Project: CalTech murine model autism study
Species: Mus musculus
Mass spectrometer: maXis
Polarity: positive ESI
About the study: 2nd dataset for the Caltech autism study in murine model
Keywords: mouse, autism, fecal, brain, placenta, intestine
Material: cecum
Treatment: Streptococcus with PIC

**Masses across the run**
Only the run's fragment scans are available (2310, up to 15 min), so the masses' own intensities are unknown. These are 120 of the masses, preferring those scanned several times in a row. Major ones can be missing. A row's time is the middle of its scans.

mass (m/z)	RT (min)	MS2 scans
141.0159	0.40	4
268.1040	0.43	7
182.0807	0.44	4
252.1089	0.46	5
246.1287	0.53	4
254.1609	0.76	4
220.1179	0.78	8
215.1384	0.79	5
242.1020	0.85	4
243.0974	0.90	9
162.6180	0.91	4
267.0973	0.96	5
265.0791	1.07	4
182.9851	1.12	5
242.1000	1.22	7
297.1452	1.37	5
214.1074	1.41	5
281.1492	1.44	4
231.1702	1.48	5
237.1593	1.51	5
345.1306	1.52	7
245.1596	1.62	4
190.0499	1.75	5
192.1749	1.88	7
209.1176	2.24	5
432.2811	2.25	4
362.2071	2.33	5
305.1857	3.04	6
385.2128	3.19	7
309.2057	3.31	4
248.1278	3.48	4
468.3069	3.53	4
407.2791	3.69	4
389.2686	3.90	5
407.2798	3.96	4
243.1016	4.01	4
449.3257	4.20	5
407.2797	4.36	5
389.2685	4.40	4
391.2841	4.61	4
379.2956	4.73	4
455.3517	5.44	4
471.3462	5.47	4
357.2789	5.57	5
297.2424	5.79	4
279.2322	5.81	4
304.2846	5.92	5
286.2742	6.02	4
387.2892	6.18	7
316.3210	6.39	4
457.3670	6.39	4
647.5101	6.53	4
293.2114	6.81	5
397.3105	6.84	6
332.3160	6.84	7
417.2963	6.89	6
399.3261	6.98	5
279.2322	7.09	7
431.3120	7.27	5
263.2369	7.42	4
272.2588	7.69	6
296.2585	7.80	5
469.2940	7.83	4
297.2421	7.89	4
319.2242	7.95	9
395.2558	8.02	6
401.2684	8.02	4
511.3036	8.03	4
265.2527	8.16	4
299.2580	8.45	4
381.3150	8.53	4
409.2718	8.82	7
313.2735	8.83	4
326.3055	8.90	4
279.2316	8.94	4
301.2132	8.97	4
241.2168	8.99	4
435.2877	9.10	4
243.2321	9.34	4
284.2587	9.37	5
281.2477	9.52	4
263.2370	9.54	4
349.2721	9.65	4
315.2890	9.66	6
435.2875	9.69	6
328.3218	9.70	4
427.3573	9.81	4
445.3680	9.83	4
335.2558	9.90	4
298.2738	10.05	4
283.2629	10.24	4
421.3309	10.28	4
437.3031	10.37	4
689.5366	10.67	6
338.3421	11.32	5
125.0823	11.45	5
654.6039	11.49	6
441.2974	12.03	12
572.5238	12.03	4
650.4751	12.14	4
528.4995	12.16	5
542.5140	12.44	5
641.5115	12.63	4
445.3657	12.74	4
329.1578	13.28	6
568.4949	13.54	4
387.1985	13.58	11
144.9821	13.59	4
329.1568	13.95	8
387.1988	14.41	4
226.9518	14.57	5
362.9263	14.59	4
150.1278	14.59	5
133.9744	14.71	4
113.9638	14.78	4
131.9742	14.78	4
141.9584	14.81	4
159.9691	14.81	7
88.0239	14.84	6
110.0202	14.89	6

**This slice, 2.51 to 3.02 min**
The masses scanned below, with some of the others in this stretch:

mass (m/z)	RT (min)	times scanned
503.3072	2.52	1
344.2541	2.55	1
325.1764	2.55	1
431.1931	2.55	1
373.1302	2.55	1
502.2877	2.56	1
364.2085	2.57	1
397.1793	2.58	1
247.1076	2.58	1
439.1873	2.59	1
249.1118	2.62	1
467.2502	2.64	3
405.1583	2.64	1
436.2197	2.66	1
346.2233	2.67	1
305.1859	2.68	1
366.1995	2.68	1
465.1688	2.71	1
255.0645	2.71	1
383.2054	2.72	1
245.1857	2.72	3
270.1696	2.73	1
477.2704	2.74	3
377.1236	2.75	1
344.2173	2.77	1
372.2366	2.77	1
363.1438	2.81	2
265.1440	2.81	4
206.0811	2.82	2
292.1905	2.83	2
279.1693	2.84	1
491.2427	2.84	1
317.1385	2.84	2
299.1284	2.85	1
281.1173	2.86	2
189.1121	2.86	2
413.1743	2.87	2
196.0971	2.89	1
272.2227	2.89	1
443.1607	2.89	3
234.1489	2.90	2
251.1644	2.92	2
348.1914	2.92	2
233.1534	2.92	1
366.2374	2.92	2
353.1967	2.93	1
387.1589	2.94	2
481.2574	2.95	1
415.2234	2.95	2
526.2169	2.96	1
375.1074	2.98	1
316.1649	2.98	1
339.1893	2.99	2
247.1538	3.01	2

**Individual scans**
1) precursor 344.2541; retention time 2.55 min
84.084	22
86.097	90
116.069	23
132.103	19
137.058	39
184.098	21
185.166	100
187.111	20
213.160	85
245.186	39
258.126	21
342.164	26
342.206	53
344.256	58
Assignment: Tentative composition C17H34N3O4+. (p = 0.60).
Possible structures for C17H33N3O4 [M+H]+ (probability): Leu-Val-Ile, CCC(C)C(NC(=O)C(NC(=O)C(N)CC(C)C)C(C)C)C(=O)O 0.06; Ile-Val-Leu, CCC(C)C(N)C(=O)NC(C(=O)NC(CC(C)C)C(=O)O)C(C)C 0.05; Val-Ile-Ile, CCC(C)C(NC(=O)C(NC(=O)C(N)C(C)C)C(C)CC)C(=O)O 0.04; Ile-Val-Ile, CCC(C)C(N)C(=O)NC(C(=O)NC(C(=O)O)C(C)CC)C(C)C 0.03; other 0.82
Assigned peaks: 86.097 = C5H12N+; 184.098 = C9H14NO3+; 185.166 = C10H21N2O+; 187.111 = C13H15O+; 213.160 = C11H21N2O2+; 245.186 = C12H25N2O3+; 344.256 = precursor

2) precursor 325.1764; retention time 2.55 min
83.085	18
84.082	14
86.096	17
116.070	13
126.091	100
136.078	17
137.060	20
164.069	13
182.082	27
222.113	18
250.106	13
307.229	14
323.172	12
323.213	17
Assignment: Tentative composition C16H25N2O5+. A better scan would help confirm this. (p = 0.71).
Assigned peaks: 83.085 = C6H11+; 84.082 = C5H10N+; 86.096 = C5H12N+; 116.070 = C5H10NO2+; 126.091 = C7H12NO+; 137.060 = C8H9O2+; 182.082 = C9H12NO3+; 222.113 = C12H16NO3+; 250.106 = C13H16NO4+

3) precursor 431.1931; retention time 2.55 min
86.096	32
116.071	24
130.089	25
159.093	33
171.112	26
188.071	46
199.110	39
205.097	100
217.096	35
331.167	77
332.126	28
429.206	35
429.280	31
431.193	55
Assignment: Small ions: 116.071 C5H10NO2+, 86.096 C5H12N+.

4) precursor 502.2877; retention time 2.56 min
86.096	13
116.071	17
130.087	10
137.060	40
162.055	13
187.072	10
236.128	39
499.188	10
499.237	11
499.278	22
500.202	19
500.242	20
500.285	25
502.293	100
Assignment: Small ions: 116.071 C5H10NO2+, 86.096 C5H12N+.

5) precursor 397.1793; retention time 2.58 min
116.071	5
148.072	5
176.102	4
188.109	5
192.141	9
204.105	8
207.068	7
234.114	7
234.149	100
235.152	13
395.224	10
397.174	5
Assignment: Candidate ion formulas, none certain: C19H29N2O5S+ 0.13.

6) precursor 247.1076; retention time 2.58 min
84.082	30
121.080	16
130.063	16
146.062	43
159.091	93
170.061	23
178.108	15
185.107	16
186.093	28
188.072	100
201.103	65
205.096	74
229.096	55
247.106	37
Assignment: Tentatively N-Acetyltryptophan, CC(=O)NC(Cc1c[nH]c2ccccc12)C(=O)O (C13H14N2O3, [M+H]+). (p = 0.61).
Possible structures for C13H14N2O3 [M+H]+ (probability): N-Acetyltryptophan, CC(=O)NC(Cc1c[nH]c2ccccc12)C(=O)O 0.61; other 0.39
Assigned peaks: 84.082 = C5H10N+; 159.091 = C10H11N2+; 170.061 = C11H8NO+; 185.107 = C12H13N2+; 186.093 = C12H12NO+; 188.072 = C11H10NO2+; 201.103 = C12H13N2O+; 205.096 = C11H13N2O2+; 229.096 = C13H13N2O2+; 247.106 = precursor

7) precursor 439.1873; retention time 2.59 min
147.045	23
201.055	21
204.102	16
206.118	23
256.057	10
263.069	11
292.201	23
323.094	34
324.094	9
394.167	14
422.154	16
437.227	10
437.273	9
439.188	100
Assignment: Losses from the precursor: CH3NO to 394.167.

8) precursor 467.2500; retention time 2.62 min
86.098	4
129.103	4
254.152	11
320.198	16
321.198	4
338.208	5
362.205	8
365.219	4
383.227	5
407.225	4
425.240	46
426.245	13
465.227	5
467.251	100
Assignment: Tentative composition C22H35N4O7+. This spectrum alone may not be enough to confirm it. (p = 0.51).
Assigned peaks: 129.103 = C6H13N2O+; 320.198 = C17H26N3O3+; 338.208 = C17H28N3O4+; 365.219 = C18H29N4O4+; 383.227 = C18H31N4O5+; 425.240 = C20H33N4O6+; 467.251 = precursor

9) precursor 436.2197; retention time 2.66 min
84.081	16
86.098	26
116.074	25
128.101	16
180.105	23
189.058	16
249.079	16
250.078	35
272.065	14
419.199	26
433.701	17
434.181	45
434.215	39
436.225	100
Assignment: Small ions: 84.081 C5H10N+.

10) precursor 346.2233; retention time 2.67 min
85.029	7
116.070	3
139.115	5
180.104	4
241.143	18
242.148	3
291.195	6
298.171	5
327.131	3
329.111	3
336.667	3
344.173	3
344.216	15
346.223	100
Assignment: Small ions: 116.070 C5H10NO2+, 85.029 C4H5O2+.

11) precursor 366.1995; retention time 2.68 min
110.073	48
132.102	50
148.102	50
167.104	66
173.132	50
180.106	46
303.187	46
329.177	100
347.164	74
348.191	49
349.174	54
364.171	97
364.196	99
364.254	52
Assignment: Tentative composition C18H28N3O5+. A better scan would help confirm this.

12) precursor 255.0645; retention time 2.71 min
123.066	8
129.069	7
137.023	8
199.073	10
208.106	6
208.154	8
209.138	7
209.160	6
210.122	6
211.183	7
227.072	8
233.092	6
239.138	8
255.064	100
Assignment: Tentative composition C15H11O4+.

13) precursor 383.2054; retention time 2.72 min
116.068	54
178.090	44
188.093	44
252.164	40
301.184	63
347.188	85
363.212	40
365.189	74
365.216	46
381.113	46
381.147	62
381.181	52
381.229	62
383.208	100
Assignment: Tentative composition C20H31O7+. Much of the strong signal is not assigned to this ion.

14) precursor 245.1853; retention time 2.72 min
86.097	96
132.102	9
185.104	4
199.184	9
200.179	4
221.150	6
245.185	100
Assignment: Ion C12H25N2O3+, likely [M+H]+ of C12H24N2O3; structure open. (p = 0.82). Class: Carboxylic acids and derivatives. A better scan would help confirm this.
Possible structures for C12H24N2O3 [M+H]+ (probability): Leucylleucine, CC(C)CC(N)C(=O)NC(CC(C)C)C(=O)O 0.19; H-Leu-Ile-OH, CCC(C)C(NC(=O)C(N)CC(C)C)C(=O)O 0.09; H-Ile-Leu-OH, CCC(C)C(N)C(=O)NC(CC(C)C)C(=O)O 0.03; other 0.69
Assigned peaks: 86.097 = C5H12N+; 132.102 = C6H14NO2+; 245.185 = precursor

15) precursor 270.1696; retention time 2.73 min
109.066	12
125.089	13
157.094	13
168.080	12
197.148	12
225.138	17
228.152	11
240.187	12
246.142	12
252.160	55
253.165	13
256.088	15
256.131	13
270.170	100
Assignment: Ion C14H24NO4+, likely [M+H]+ of C14H23NO4; structure open.

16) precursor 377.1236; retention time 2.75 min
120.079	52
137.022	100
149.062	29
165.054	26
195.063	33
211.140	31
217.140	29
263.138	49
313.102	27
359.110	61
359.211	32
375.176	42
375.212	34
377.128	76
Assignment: Not annotated.

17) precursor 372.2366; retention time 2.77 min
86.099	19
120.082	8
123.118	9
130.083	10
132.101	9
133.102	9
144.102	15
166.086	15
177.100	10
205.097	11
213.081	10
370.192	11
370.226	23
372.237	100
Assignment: Small ions: 133.102 C10H13+, 123.118 C9H15+, 120.082 C8H10N+.

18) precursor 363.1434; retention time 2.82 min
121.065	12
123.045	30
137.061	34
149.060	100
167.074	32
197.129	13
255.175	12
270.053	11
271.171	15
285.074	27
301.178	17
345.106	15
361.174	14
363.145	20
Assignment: Tentative composition C19H23O7+. (p = 0.84).
Assigned peaks: 121.065 = C8H9O+; 123.045 = C7H7O2+; 137.061 = C8H9O2+; 149.060 = C9H9O2+; 285.074 = C16H13O5+; 363.145 = precursor

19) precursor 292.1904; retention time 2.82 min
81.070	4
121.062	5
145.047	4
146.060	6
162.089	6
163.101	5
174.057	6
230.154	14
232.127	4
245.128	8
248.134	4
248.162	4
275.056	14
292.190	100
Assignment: Ion C17H26NO3+, likely [M+H]+ of C17H25NO3; structure open.

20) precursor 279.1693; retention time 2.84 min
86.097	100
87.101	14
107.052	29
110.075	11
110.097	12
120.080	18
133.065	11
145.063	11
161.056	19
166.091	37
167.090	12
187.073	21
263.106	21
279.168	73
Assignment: Ion C15H23N2O3+, likely [M+H]+ of C15H22N2O3; structure open.

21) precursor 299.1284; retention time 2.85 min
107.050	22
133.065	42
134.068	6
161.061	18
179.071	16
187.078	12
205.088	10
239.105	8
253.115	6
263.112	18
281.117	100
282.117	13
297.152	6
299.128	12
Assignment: Tentatively Enterolactone, O=C1OCC(Cc2cccc(O)c2)C1Cc1cccc(O)c1 (C18H18O4, [M+H]+). (p = 0.57).
Possible structures for C18H18O4 [M+H]+ (probability): Enterolactone, O=C1OCC(Cc2cccc(O)c2)C1Cc1cccc(O)c1 0.57; O=C(O)CCc1ccc2c(c1)CCC(c1ccc(O)cc1)O2 (in silico) 0.03; other 0.40
Assigned peaks: 107.050 = C7H7O+; 133.065 = C9H9O+; 161.061 = C10H9O2+; 179.071 = C10H11O3+; 239.105 = C16H15O2+; 281.117 = C18H17O3+; 299.128 = precursor

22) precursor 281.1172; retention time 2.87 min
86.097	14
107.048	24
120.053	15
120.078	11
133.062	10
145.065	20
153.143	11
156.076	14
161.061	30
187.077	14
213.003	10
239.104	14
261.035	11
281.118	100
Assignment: Small ions: 86.097 C5H12N+.

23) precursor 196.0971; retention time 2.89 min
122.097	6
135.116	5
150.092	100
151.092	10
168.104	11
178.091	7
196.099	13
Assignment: Ion C10H14NO3+, likely [M+H]+ of C10H13NO3; structure open. A better scan would help confirm this. (p = 0.82).
Possible structures for C10H13NO3 [M+H]+ (probability): alpha-Methyl-m-tyrosine, CC(N)(Cc1cccc(O)c1)C(=O)O 0.12; other 0.88
Assigned peaks: 122.097 = C8H12N+; 150.092 = C9H12NO+; 196.099 = precursor

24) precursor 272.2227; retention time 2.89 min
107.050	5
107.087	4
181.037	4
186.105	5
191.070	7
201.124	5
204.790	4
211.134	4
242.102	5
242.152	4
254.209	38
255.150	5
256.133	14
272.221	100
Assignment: Tentative composition C15H30NO3+.

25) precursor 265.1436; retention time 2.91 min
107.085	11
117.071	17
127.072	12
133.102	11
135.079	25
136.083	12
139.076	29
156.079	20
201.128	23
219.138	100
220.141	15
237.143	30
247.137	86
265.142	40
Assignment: Ion C15H21O4+, likely [M+H]+ of C15H20O4; structure open.

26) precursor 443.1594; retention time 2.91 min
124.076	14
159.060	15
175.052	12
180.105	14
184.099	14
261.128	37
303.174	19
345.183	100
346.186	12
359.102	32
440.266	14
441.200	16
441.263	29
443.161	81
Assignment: Ion C16H32N2O8PS+, likely [M+H]+ of C16H31N2O8PS; structure open. (p = 0.85). Class: Carboxylic acids and derivatives. A better scan would help confirm this.
Possible structures for C16H31N2O8PS [M+H]+ (probability): CCCCC(=O)SCCNC(=O)CCNC(=O)C(O)C(C)(C)COP(=O)(O)O (in silico) 0.10; CC(C)CC(=O)SCCNC(=O)CCNC(=O)C(O)C(C)(C)COP(=O)(O)O (in silico) 0.04; other 0.86
Assigned peaks: 124.076 = C7H10NO+; 159.060 = C6H11N2OS+; 180.105 = C7H18NO2S+; 261.128 = C11H21N2O3S+; 345.183 = C16H29N2O4S+; 359.102 = C11H24N2O7PS+; 443.161 = precursor

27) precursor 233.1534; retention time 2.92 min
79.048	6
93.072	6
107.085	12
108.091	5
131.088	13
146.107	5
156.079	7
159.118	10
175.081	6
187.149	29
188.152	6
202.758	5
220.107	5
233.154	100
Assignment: Composition C15H21O2+; not identified further.

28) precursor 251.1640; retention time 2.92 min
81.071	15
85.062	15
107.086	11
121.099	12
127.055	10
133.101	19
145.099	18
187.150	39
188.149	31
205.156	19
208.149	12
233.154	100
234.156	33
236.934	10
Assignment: Ion C15H23O3+, likely [M+H]+ of C15H22O3; structure open.

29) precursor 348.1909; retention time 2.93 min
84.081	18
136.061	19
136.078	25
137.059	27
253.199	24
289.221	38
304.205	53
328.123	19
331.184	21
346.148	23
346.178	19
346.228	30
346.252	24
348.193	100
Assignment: Tentative composition C18H26N3O4+. A better scan would help confirm this.

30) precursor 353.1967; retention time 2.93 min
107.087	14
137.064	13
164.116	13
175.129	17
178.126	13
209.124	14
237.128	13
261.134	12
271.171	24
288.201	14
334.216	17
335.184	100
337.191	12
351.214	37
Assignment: Tentative composition C19H29O6+. A better scan would help confirm this.

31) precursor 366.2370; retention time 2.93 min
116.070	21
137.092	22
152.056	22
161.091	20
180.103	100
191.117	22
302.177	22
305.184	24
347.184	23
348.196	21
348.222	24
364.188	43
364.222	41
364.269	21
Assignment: Tentative composition C19H32N3O4+. A better scan would help confirm this.

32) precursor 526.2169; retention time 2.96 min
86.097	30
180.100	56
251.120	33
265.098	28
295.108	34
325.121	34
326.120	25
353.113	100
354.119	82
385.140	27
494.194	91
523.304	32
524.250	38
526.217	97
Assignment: Losses from the precursor: CH4O to 494.194. Small ions: 86.097 C5H12N+.

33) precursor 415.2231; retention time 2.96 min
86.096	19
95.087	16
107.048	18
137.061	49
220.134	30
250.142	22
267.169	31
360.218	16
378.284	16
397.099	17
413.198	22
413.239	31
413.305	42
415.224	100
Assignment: Small ions: 86.096 C5H12N+.

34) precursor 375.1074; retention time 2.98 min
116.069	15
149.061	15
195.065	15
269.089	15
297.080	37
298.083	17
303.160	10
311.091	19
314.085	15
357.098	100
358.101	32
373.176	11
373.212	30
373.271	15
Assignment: Tentative composition C19H19O8+.

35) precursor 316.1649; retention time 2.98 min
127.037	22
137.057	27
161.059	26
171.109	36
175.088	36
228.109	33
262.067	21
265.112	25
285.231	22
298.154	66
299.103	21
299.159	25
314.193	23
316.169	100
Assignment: Losses from the precursor: H2O to 298.154.

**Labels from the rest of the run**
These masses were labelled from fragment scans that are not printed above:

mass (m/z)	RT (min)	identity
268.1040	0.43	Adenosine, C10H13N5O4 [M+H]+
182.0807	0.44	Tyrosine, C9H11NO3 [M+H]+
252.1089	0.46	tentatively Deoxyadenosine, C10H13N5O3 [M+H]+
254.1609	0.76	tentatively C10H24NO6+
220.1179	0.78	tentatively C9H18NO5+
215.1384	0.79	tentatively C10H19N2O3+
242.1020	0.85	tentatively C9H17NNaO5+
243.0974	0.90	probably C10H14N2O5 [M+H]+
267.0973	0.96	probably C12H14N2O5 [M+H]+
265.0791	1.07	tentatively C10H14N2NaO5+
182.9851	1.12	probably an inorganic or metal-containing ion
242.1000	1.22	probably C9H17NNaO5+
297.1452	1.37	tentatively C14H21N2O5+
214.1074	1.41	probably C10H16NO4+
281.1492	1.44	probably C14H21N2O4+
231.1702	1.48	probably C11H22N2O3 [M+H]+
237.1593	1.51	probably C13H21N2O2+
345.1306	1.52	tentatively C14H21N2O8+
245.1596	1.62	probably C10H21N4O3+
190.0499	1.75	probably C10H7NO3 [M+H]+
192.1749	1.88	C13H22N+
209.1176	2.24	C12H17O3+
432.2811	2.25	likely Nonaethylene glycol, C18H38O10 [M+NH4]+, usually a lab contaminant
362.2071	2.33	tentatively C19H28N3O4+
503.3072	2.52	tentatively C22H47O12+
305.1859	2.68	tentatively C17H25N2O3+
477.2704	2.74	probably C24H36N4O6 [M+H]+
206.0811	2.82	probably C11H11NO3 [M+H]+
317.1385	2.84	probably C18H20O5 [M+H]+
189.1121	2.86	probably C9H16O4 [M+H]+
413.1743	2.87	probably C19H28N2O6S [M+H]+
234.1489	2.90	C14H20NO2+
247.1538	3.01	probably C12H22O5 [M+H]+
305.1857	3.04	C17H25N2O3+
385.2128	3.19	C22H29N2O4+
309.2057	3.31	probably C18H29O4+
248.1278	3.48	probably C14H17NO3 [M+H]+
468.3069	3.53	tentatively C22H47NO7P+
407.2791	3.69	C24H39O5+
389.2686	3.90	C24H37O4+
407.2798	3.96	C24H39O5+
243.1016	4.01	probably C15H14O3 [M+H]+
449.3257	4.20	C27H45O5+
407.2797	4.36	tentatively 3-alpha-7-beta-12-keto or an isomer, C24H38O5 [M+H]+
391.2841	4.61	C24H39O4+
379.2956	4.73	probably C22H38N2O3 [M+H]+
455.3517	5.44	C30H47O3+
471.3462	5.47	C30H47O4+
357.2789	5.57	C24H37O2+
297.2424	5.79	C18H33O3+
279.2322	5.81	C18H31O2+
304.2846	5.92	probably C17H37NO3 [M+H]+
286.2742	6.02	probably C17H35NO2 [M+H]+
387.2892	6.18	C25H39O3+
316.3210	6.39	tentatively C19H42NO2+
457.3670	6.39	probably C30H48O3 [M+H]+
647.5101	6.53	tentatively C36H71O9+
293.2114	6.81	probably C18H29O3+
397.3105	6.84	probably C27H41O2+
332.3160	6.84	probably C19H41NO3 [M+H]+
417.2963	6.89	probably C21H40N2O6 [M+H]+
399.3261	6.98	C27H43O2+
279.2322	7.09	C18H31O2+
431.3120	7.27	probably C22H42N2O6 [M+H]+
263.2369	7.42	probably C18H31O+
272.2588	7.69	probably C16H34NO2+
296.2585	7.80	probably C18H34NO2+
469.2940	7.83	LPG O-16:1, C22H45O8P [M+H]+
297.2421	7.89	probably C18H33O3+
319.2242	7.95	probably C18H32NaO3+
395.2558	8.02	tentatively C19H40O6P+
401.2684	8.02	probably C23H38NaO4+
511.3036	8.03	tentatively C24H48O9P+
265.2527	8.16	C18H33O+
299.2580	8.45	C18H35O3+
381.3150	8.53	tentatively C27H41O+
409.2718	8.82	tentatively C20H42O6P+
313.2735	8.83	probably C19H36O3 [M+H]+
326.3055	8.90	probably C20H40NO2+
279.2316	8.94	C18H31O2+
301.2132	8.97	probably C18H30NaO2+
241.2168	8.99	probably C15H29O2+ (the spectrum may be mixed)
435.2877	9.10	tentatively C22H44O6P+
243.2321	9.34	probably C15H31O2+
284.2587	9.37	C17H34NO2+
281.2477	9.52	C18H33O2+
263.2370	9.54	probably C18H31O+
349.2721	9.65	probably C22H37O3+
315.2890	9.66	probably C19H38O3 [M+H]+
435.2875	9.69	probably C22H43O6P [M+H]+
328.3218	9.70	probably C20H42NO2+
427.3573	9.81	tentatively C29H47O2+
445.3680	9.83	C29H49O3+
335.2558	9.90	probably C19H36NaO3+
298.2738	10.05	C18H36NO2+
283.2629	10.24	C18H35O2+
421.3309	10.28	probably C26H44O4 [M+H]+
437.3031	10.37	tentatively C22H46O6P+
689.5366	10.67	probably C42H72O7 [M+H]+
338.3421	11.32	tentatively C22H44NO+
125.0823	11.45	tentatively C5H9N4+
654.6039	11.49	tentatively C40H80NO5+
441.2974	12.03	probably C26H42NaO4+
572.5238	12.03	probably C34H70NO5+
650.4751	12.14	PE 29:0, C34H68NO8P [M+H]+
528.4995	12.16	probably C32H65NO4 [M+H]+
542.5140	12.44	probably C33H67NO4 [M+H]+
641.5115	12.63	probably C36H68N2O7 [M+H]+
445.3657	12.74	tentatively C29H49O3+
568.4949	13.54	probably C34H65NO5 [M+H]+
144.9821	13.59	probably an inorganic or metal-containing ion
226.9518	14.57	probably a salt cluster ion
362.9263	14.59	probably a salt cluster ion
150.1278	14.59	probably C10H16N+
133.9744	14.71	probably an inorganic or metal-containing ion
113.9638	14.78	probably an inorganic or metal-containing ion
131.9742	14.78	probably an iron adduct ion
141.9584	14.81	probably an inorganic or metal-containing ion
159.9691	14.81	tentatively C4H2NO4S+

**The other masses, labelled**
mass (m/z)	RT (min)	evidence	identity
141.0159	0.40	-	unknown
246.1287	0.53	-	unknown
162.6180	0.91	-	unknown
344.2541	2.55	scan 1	tentatively C17H34N3O4+
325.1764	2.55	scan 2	tentatively C16H25N2O5+
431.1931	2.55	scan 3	unknown
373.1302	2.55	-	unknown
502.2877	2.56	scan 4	unknown
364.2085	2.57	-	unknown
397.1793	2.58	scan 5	unknown
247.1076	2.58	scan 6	tentatively N-Acetyltryptophan, C13H14N2O3 [M+H]+
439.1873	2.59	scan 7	unknown
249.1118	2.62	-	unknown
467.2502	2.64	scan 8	tentatively C22H35N4O7+
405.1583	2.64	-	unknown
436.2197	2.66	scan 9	unknown
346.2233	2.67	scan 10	unknown
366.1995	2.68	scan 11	tentatively C18H28N3O5+
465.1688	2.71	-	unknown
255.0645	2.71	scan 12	tentatively C15H11O4+
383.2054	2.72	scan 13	tentatively C20H31O7+ (the spectrum may be mixed)
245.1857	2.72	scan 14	probably C12H24N2O3 [M+H]+
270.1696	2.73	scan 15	probably C14H23NO4 [M+H]+
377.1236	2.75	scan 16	unknown
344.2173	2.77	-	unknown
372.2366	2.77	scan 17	unknown
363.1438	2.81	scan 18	tentatively C19H23O7+
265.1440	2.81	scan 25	probably C15H20O4 [M+H]+
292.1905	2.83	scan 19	probably C17H25NO3 [M+H]+
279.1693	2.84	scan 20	probably C15H22N2O3 [M+H]+
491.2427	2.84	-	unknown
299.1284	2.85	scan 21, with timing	tentatively Enterolactone, C18H18O4 [M+H]+, though it may just be [M+H-H2O]+ of the molecule that gives 317.1385 (C18H20O5)
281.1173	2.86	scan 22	unknown
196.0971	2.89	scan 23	probably C10H13NO3 [M+H]+
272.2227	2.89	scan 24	tentatively C15H30NO3+
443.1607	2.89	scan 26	probably C16H31N2O8PS [M+H]+
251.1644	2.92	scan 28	probably C15H22O3 [M+H]+
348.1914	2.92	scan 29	tentatively C18H26N3O4+
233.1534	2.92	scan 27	probably C15H21O2+
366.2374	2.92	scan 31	tentatively C19H32N3O4+
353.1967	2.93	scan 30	tentatively C19H29O6+
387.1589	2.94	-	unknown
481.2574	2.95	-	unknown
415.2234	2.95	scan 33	unknown
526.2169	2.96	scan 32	unknown
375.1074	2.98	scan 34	tentatively C19H19O8+
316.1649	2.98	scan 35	unknown
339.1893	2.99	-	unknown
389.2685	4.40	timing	probably [M+H-H2O]+ of the molecule that gives 407.2797 (tentatively 3-alpha-7-beta-12-keto or an isomer)
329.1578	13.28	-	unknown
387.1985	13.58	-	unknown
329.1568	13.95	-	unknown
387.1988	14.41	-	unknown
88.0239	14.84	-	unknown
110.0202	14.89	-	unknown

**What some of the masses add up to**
- At 4.36 min, 2 masses probably come from one molecule, tentatively 3-alpha-7-beta-12-keto or an isomer (C24H38O5): 407.2797 [M+H]+ and 389.2685 [M+H-H2O]+.